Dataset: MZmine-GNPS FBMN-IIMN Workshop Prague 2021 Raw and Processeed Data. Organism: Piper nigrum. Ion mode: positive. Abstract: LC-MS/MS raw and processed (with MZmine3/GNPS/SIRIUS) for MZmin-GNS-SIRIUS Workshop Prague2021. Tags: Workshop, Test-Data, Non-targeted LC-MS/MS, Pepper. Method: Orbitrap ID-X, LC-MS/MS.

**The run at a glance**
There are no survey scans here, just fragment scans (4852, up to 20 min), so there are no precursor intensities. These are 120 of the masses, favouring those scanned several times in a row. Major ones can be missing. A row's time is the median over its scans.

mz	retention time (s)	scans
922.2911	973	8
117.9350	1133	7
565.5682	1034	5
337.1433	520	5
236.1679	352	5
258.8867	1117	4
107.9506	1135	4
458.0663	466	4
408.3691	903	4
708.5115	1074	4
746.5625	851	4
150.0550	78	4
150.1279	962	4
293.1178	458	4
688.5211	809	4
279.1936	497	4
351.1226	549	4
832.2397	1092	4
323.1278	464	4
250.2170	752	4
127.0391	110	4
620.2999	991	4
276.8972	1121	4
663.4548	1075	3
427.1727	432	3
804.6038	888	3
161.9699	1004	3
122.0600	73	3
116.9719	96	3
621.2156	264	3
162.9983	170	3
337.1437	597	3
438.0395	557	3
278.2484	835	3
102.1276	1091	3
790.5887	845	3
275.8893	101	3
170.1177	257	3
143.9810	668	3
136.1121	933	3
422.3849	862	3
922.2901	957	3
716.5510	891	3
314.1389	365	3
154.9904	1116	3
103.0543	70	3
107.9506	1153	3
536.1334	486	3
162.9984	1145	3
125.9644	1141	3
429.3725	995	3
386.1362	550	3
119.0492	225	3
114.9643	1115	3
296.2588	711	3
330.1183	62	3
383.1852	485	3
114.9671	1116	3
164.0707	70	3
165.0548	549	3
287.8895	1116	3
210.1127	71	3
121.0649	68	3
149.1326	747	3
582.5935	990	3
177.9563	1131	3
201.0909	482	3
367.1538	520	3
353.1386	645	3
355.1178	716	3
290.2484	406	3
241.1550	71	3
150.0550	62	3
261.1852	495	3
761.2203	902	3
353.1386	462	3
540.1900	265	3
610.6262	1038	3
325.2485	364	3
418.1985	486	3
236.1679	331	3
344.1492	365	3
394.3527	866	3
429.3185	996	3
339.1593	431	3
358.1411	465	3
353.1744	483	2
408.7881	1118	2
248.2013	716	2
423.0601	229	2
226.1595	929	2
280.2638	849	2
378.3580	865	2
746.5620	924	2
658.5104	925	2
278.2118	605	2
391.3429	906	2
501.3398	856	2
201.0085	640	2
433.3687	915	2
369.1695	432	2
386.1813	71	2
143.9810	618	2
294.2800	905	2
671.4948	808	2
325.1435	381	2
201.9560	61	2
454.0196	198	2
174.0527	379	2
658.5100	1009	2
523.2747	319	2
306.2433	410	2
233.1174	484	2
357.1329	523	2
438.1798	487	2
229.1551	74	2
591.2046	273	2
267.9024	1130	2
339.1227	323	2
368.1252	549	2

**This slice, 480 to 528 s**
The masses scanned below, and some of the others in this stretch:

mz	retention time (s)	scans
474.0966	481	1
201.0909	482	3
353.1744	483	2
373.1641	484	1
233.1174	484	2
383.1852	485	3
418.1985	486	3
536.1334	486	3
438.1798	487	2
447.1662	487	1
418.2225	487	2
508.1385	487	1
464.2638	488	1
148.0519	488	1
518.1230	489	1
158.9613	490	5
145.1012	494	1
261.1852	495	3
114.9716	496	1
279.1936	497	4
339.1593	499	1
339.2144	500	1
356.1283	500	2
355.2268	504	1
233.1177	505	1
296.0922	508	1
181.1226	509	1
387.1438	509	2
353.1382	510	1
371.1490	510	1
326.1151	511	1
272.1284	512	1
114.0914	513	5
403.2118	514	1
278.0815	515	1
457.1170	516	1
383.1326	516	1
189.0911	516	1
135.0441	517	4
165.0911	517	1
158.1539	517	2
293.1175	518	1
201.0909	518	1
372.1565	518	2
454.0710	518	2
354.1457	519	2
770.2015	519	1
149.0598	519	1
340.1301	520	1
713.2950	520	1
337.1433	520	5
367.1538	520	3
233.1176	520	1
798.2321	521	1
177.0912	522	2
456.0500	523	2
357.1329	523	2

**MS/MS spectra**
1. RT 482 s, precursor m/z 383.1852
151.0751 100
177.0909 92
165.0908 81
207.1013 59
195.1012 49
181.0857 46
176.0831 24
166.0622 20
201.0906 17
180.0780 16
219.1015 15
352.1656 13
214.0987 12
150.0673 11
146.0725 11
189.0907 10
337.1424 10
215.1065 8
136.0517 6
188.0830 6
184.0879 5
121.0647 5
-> The ion is C23H27O5+. Confidence 0.98.
Assigned peaks:
  352.1656 C22H24O4+•
  337.1424 C21H21O4+
  219.1015 C13H15O3+
  215.1065 C14H15O2+
  214.0987 C14H14O2+•
  207.1013 C12H15O3+
  201.0906 C13H13O2+
  195.1012 C11H15O3+
  189.0907 C12H13O2+
  181.0857 C10H13O3+
  180.0780 C10H12O3+•
  177.0909 C11H13O2+
  176.0831 C11H12O2+•
  166.0622 C9H10O3+•
  165.0908 C10H13O2+
  151.0751 C9H11O2+
  150.0673 C9H10O2+•
  146.0725 C10H10O+•
  121.0647 C8H9O+

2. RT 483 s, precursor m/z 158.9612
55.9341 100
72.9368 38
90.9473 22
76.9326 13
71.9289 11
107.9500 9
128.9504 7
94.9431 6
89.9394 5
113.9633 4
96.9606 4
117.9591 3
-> Reads as inorganic or metal-containing ion. Confidence 0.80.

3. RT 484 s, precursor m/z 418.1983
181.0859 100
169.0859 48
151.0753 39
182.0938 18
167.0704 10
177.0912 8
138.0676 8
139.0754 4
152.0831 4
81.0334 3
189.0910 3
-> Small ions: 169.0859 C9H13O3+, 167.0704 C9H11O3+, 151.0753 C9H11O2+. Formula candidates: C19H33NO7P+ 0.34; C21H28N3O6+ 0.14.

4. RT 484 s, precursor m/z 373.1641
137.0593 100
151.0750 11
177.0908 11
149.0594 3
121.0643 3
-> Level 2: arctigenin | C21H24O6 | [M+H]+ | COc1cc(CC2C(=O)OCC2Cc2ccc(OC)c(OC)c2)ccc1O.
Assigned peaks:
  177.0908 C11H13O2+
  151.0750 C9H11O2+
  149.0594 C9H9O2+
  137.0593 C8H9O2+
  121.0643 C8H9O+ methoxybenzyl

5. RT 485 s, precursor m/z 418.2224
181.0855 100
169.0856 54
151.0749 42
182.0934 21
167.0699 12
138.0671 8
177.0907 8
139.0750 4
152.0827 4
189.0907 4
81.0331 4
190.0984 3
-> The ion is C23H32NO6+. Confidence 0.95.
Assigned peaks:
  189.0907 C12H13O2+
  182.0934 C10H14O3+•
  181.0855 C10H13O3+
  177.0907 C11H13O2+
  169.0856 C9H13O3+
  167.0699 C9H11O3+
  151.0749 C9H11O2+
  139.0750 C8H11O2+

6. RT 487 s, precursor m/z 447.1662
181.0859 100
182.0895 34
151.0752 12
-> Small ions: 151.0752 C9H11O2+. Formula candidates: C24H23N4O5+ 0.40.

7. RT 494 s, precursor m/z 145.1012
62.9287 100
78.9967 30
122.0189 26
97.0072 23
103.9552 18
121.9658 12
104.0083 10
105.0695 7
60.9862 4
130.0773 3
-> Best ion formula, uncertain: C11H13+. Possibly formed in the source. Much of the strong signal is not assigned to this ion.

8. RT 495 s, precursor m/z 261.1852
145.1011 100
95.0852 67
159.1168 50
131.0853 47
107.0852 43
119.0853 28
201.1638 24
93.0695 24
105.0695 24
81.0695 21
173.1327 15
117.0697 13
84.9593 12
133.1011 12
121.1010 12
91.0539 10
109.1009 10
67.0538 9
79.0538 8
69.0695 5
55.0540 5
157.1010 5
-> The ion is C17H25O2+. Confidence 1.00.
Assigned peaks:
  201.1638 C15H21+
  173.1327 C13H17+
  159.1168 C12H15+
  157.1010 C12H13+
  145.1011 C11H13+
  133.1011 C10H13+
  131.0853 C10H11+
  121.1010 C9H13+
  119.0853 C9H11+
  117.0697 C9H9+
  109.1009 C8H13+
  107.0852 C8H11+
  105.0695 C8H9+
  95.0852 C7H11+
  93.0695 C7H9+
  91.0539 C7H7+
  81.0695 C6H9+
  79.0538 C6H7+
  69.0695 C5H9+
  67.0538 C5H7+
  55.0540 C4H7+

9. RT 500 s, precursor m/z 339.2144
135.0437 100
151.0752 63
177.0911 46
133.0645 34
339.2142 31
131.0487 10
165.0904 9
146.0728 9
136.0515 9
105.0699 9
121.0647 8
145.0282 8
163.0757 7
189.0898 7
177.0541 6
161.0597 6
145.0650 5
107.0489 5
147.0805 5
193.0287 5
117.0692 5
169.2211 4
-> Small ions: 121.0647 C8H9O+, 107.0489 C7H7O+, 105.0699 C8H9+. Formula candidates: C17H32NaO5+ 0.09.

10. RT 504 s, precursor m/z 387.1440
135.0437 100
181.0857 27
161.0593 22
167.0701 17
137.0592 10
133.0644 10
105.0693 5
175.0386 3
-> The ion is C21H23O7+. Confidence 1.00.
Assigned peaks:
  181.0857 C10H13O3+
  167.0701 C9H11O3+
  161.0593 C10H9O2+
  137.0592 C8H9O2+
  135.0437 C8H7O2+
  133.0644 C9H9O+
  105.0693 C8H9+

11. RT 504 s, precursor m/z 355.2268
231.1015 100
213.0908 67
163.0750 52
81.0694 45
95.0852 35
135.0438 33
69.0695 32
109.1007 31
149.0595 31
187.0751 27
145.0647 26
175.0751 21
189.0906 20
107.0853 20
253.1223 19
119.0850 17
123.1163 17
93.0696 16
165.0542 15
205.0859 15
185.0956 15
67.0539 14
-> The ion is C23H31O3+. Confidence 0.98.
Assigned peaks:
  253.1223 C17H17O2+
  231.1015 C14H15O3+
  213.0908 C14H13O2+
  205.0859 C12H13O3+
  189.0906 C12H13O2+
  187.0751 C12H11O2+
  185.0956 C13H13O+
  175.0751 C11H11O2+
  165.0542 C9H9O3+
  163.0750 C10H11O2+
  149.0595 C9H9O2+
  145.0647 C10H9O+
  135.0438 C8H7O2+
  123.1163 C9H15+
  119.0850 C9H11+
  109.1007 C8H13+
  107.0853 C8H11+
  95.0852 C7H11+
  93.0696 C7H9+
  81.0694 C6H9+
  69.0695 C5H9+
  67.0539 C5H7+

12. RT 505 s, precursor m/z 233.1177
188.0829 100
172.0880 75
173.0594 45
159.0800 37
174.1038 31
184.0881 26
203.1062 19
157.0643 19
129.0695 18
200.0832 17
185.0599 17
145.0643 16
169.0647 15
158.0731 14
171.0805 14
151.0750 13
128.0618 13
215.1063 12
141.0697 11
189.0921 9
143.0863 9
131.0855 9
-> The ion is C14H17O3+. Confidence 1.00.
Assigned peaks:
  215.1063 C14H15O2+
  203.1062 C13H15O2+
  200.0832 C13H12O2+•
  188.0829 C12H12O2+•
  185.0599 C12H9O2+
  184.0881 C13H12O+•
  174.1038 C12H14O+•
  173.0594 C11H9O2+
  172.0880 C12H12O+•
  171.0805 C12H11O+
  169.0647 C12H9O+
  159.0800 C11H11O+
  158.0731 C11H10O+•
  157.0643 C11H9O+
  151.0750 C9H11O2+
  145.0643 C10H9O+
  141.0697 C11H9+
  131.0855 C10H11+
  129.0695 C10H9+
  128.0618 C10H8+•

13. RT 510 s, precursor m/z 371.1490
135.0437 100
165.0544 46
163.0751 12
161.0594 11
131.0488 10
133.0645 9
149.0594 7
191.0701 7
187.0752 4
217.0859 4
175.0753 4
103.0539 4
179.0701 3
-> Likely formula C21H22O6 ([M+H]+, ion C21H23O6+). Confidence 0.82.
Ranked candidates:
  COc1cc(CC(CO)C(CO)Cc2ccc3c(c2)OCO3)cc2c1OCO2 as [M+H-H2O]+ (0.09)
  COc1cc(CC2COCC2Cc2ccc3c(c2)OCO3)cc2c1OCO2 as [M+H]+ (in silico) (0.05)
  none of these (0.86)
Assigned peaks:
  191.0701 C11H11O3+
  187.0752 C12H11O2+
  165.0544 C9H9O3+
  163.0751 C10H11O2+
  161.0594 C10H9O2+
  149.0594 C9H9O2+
  135.0437 C8H7O2+
  133.0645 C9H9O+
  131.0488 C9H7O+

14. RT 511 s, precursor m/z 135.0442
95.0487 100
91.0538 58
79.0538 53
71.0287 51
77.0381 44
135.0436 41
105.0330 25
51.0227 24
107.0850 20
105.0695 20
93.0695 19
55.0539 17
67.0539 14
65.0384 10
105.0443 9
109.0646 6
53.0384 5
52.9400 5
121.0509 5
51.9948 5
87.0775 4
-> The ion is C8H7O2+. Possibly formed in the source. Confidence 1.00.
Assigned peaks:
  135.0436 C8H7O2+ precursor
  105.0330 C7H5O+
  91.0538 C7H7+
  79.0538 C6H7+
  77.0381 C6H5+
  65.0384 C5H5+
  53.0384 C4H5+
  51.0227 C4H3+

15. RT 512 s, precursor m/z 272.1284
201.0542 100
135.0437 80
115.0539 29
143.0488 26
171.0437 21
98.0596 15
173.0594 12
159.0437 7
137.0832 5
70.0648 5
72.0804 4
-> [M+H]+, C16H17NO3, O=C(C=CC=Cc1ccc2c(c1)OCO2)N1CCCC1, Piperyline [level 2]. Compound class: Organoheterocyclic compounds / Benzodioxoles.
Assigned peaks:
  201.0542 C12H9O3+
  173.0594 C11H9O2+
  171.0437 C11H7O2+
  159.0437 C10H7O2+
  143.0488 C10H7O+
  135.0437 C8H7O2+
  115.0539 C9H7+
  98.0596 C5H8NO+

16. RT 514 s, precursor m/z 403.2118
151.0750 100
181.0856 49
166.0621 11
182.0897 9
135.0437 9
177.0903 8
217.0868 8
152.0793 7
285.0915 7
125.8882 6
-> Likely formula C23H30O6 ([M+H]+, ion C23H31O6+). Confidence 0.86.
Ranked candidates:
  COc1ccc(CC2COCC2Cc2cc(OC)c(OC)c(OC)c2)cc1OC as [M+H]+ (in silico) (0.21)
  COc1ccc(CC(CO)C(CO)Cc2cc(OC)c(OC)c(OC)c2)cc1OC as [M+H-H2O]+ (0.04)
  none of these (0.75)
Assigned peaks:
  181.0856 C10H13O3+
  177.0903 C11H13O2+
  166.0621 C9H10O3+•
  151.0750 C9H11O2+
  135.0437 C8H7O2+

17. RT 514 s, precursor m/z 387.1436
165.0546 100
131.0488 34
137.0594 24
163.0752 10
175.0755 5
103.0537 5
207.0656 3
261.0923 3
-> Likely formula C21H22O7 ([M+H]+, ion C21H23O7+). Confidence 0.97. Likely class: Furanoid lignans.
Ranked candidates for C21H22O7 [M+H]+:
  COc1cc(CC2COC(=O)C2Cc2cc(OC)c3c(c2)OCO3)ccc1O (in silico) (0.20)
  none of these (0.80)
Assigned peaks:
  175.0755 C11H11O2+
  165.0546 C9H9O3+
  163.0752 C10H11O2+
  137.0594 C8H9O2+
  131.0488 C9H7O+
  103.0537 C8H7+

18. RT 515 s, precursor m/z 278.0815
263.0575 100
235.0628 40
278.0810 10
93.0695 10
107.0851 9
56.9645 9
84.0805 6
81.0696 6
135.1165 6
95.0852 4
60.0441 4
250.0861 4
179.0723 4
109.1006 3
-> Likely formula C17H11NO3 ([M+H]+, ion C17H12NO3+). Confidence 0.97.
Assigned peaks:
  278.0810 C17H12NO3+ precursor
  263.0575 C16H9NO3+•
  235.0628 C15H9NO2+•

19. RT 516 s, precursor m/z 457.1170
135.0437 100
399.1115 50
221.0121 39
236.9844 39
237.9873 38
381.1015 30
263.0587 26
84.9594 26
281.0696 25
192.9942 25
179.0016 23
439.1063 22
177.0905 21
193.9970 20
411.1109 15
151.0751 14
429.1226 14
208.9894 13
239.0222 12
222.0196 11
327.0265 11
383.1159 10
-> Reads as metal adduct ion. Confidence 0.59.

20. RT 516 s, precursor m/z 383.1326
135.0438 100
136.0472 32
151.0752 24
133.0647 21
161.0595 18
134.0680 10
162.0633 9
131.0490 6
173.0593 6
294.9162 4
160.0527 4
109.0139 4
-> Small ions: 151.0752 C9H11O2+. Formula candidates: C17H20N4NaO5+ 0.12.

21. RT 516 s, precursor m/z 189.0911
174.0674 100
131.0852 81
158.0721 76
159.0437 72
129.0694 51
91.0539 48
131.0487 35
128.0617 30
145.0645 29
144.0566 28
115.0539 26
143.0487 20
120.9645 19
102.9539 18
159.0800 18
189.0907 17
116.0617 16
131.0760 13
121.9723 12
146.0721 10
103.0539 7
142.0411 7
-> The ion is C12H13O2+. Confidence 1.00.
Assigned peaks:
  189.0907 C12H13O2+ precursor
  174.0674 C11H10O2+•
  159.0800 C11H11O+
  159.0437 C10H7O2+
  158.0721 C11H10O+•
  145.0645 C10H9O+
  144.0566 C10H8O+•
  143.0487 C10H7O+
  131.0852 C10H11+
  131.0487 C9H7O+
  129.0694 C10H9+
  128.0617 C10H8+•
  116.0617 C9H8+•
  115.0539 C9H7+
  103.0539 C8H7+
  91.0539 C7H7+

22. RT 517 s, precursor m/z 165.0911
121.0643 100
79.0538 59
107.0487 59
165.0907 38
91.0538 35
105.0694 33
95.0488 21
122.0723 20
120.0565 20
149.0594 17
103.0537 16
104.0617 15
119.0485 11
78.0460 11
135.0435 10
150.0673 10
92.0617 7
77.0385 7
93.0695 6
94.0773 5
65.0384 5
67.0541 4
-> The ion is C10H13O2+. Confidence 1.00.
Assigned peaks:
  165.0907 C10H13O2+ precursor
  150.0673 C9H10O2+•
  149.0594 C9H9O2+
  135.0435 C8H7O2+
  122.0723 C8H10O+•
  121.0643 C8H9O+
  120.0565 C8H8O+•
  119.0485 C8H7O+
  107.0487 C7H7O+
  105.0694 C8H9+
  104.0617 C8H8+•
  103.0537 C8H7+
  95.0488 C6H7O+
  93.0695 C7H9+
  91.0538 C7H7+
  79.0538 C6H7+
  78.0460 C6H6+•
  77.0385 C6H5+
  67.0541 C5H7+
  65.0384 C5H5+

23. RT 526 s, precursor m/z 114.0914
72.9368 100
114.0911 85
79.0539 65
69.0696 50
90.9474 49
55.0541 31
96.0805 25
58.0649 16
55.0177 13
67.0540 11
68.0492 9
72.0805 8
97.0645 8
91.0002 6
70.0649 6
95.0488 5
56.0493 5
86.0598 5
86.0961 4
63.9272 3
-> Likely formula C6H11NO ([M+H]+, ion C6H12NO+). Confidence 0.79.
Ranked candidates:
  Caprolactam, OC1=NCCCCC1 as [M+H]+ (0.12)
  Aminocaproic acid, NCCCCCC(=O)O as [M+H-H2O]+ (0.04)
  Leucine, CC(C)CC(N)C(=O)O as [M+H-H2O]+ (0.04)
  3-iminohexan-2-one, CCCC(=N)C(C)=O as [M+H]+ (0.03)
  none of these (0.77)
Assigned peaks:
  114.0911 C6H12NO+ precursor
  97.0645 C6H9O+
  96.0805 C6H10N+
  86.0598 C4H8NO+
  79.0539 C6H7+
  72.0805 C4H10N+
  70.0649 C4H8N+
  69.0696 C5H9+
  68.0492 C4H6N+
  67.0540 C5H7+
  58.0649 C3H8N+
  56.0493 C3H6N+
  55.0541 C4H7+
  55.0177 C3H3O+

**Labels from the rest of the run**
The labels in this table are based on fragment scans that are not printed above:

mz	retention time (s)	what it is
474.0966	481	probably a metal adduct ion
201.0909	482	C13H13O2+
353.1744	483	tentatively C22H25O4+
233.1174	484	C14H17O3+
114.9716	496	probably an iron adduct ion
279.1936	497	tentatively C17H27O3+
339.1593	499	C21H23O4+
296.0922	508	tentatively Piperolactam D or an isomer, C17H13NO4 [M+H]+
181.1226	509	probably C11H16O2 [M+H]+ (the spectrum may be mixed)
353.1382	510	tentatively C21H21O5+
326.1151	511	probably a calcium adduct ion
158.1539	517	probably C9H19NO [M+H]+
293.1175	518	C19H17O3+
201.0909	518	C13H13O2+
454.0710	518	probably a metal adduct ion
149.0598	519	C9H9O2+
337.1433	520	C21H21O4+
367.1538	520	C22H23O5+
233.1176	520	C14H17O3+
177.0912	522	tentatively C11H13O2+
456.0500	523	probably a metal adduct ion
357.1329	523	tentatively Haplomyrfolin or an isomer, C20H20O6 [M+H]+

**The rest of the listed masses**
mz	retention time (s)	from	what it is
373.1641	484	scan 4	putatively arctigenin, C21H24O6 [M+H]+
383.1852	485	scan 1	C23H27O5+
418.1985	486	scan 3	unassigned
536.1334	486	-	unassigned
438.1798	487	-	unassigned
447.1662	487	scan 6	unassigned
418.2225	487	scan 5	C23H32NO6+
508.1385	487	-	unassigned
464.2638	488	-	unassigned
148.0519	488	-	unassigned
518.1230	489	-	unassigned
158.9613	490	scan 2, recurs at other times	probably an inorganic or metal-containing ion (perhaps background, or a peak's tail)
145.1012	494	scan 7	tentatively C11H13+ (the spectrum may be mixed)
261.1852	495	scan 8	C17H25O2+
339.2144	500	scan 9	unassigned
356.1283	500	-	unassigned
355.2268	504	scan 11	C23H31O3+
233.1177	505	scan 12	C14H17O3+
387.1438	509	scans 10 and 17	probably C21H22O7 [M+H]+
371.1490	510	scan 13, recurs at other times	probably C21H22O6 [M+H]+ (perhaps background, or a peak's tail)
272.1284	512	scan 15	putatively Piperyline, C16H17NO3 [M+H]+
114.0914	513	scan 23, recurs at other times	probably C6H11NO [M+H]+ (perhaps background, or a peak's tail)
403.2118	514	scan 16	probably C23H30O6 [M+H]+
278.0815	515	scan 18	probably C17H11NO3 [M+H]+
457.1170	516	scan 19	probably a metal adduct ion
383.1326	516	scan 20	unassigned
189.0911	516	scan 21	C12H13O2+
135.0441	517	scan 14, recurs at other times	C8H7O2+ (perhaps background, or a peak's tail)
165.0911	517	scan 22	C10H13O2+
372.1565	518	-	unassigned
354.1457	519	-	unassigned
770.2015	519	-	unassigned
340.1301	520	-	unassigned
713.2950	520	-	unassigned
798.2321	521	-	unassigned